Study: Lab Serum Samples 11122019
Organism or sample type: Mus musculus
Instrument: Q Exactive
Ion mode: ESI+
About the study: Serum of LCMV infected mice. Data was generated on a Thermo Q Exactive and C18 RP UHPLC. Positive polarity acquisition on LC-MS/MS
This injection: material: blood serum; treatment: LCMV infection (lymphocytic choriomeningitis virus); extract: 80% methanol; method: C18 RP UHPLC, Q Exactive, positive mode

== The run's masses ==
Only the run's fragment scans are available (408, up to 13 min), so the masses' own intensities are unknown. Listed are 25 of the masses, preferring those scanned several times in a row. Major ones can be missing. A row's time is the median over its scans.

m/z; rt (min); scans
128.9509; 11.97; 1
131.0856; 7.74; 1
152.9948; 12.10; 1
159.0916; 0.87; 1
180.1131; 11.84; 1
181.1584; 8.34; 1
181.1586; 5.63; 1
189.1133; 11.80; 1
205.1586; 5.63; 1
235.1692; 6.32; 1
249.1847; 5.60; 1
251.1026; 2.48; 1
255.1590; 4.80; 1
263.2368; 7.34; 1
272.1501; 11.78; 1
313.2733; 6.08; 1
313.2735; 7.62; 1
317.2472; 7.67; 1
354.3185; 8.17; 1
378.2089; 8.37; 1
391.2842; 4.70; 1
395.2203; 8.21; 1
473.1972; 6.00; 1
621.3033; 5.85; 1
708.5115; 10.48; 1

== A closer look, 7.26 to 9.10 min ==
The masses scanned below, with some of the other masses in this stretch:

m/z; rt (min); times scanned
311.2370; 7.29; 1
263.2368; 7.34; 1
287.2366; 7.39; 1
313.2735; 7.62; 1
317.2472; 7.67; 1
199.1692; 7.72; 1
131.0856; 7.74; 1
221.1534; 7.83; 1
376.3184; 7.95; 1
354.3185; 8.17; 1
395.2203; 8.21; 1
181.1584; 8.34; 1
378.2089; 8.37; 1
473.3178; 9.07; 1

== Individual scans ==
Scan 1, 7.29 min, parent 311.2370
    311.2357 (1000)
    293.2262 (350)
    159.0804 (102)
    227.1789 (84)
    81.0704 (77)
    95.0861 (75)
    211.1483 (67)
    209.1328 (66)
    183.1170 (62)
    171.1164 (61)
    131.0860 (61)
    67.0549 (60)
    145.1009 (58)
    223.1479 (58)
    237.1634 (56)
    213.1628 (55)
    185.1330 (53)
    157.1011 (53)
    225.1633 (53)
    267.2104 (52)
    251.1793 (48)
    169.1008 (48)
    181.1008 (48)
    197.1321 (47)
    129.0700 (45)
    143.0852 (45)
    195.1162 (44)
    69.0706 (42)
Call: Mass differences fit H2O to 293.2262. Ranked ion formulas (unconfirmed): C22H31O+ 0.94. If C22H31O+: fragments: 293.2262 C22H29+, 267.2104 C20H27+, 251.1793 C19H23+, 237.1634 C18H21+, 223.1479 C17H19+, 211.1483 C16H19+, 209.1328 C16H17+, 197.1321 C15H17+, 185.1330 C14H17+, 183.1170 C14H15+, 181.1008 C14H13+, 171.1164 C13H15+, 169.1008 C13H13+, 159.0804 C11H11O+, 157.1011 C12H13+, 145.1009 C11H13+, 143.0852 C11H11+, 131.0860 C10H11+, 129.0700 C10H9+, 95.0861 C7H11+, 81.0704 C6H9+, 69.0706 C5H9+, 67.0549 C5H7+. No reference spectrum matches.

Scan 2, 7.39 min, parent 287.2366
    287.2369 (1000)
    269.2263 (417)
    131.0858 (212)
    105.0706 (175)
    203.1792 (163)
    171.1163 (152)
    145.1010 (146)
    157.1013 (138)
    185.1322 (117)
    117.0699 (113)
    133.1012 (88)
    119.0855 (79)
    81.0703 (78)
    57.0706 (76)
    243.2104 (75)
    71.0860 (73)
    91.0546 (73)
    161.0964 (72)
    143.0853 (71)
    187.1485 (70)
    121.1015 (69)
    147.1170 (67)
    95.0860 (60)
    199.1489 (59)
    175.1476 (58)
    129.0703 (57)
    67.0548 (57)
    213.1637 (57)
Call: C20H31O+; most likely C20H32O2 as [M+H-H2O]+. No structure assigned.
Peaks:
- 287.2369: C20H31O+ (precursor)
- 269.2263: C20H29+ (loss of H2O)
- 243.2104: C18H27+ (loss of C2H4O)
- 213.1637: C16H21+ (loss of C4H10O)
- 203.1792: C15H23+ (loss of C5H8O)
- 199.1489: C15H19+ (loss of C5H12O)
- 187.1485: C14H19+ (loss of C6H12O)
- 185.1322: C14H17+ (loss of C6H14O)
- 175.1476: C13H19+ (loss of C7H12O)
- 171.1163: C13H15+ (loss of C7H16O)
- 161.0964: C11H13O+ (loss of C9H18)
- 157.1013: C12H13+ (loss of C8H18O)
- 147.1170: C11H15+ (loss of C9H16O)
- 145.1010: C11H13+ (loss of C9H18O)
- 143.0853: C11H11+ (loss of C9H20O)
- 133.1012: C10H13+ (loss of C10H18O)
- 131.0858: C10H11+ (loss of C10H20O)
- 129.0703: C10H9+ (loss of C10H22O)
- 121.1015: C9H13+ (loss of C11H18O)
- 119.0855: C9H11+ (loss of C11H20O)
- 117.0699: C9H9+ (loss of C11H22O)
- 105.0706: C8H9+ (loss of C12H22O)
- 95.0860: C7H11+ (loss of C13H20O)
- 91.0546: C7H7+ (loss of C13H24O)
- 81.0703: C6H9+
- 71.0860: C5H11+
- 67.0548: C5H7+
- 57.0706: C4H9+

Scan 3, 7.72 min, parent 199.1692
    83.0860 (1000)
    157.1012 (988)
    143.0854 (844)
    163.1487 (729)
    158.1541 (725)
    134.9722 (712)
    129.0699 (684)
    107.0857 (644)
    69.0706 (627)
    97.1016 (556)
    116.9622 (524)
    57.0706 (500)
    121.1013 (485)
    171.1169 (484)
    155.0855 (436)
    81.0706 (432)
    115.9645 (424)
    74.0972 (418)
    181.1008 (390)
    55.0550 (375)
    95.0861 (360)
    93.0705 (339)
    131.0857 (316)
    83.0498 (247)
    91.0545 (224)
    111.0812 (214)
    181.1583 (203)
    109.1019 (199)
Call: [M+H]+ of C12H22O2; a weak lead is 5-Dodecanolide, CCCCCCCC1CCCC(=O)O1 or something close to it.

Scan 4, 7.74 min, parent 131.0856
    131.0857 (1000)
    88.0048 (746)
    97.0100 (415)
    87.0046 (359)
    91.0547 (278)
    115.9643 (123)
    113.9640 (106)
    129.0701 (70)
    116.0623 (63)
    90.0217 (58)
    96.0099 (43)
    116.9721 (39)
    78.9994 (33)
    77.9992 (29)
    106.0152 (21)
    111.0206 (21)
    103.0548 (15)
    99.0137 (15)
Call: Best ion formula, uncertain: C10H11+. Some main peaks are unassigned, so the spectrum may be mixed.

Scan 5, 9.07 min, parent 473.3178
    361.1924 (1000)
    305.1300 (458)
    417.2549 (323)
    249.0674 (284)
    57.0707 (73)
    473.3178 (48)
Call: C29H46O3P+; most likely C29H45O3P as [M+H]+. No structure assigned.

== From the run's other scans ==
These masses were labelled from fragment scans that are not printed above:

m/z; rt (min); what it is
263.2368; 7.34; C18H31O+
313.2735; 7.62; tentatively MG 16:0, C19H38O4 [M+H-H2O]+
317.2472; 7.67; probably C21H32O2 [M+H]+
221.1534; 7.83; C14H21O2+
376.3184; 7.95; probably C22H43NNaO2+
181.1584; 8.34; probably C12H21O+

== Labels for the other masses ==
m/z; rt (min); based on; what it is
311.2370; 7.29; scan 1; not assigned
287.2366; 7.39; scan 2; probably C20H32O2 [M+H-H2O]+
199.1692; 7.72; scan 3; tentatively 5-Dodecanolide or an isomer, C12H22O2 [M+H]+
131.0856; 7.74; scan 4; tentatively C10H11+ (the spectrum may be mixed)
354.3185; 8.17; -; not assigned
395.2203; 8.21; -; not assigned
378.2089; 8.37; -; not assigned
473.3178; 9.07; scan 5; probably C29H45O3P [M+H]+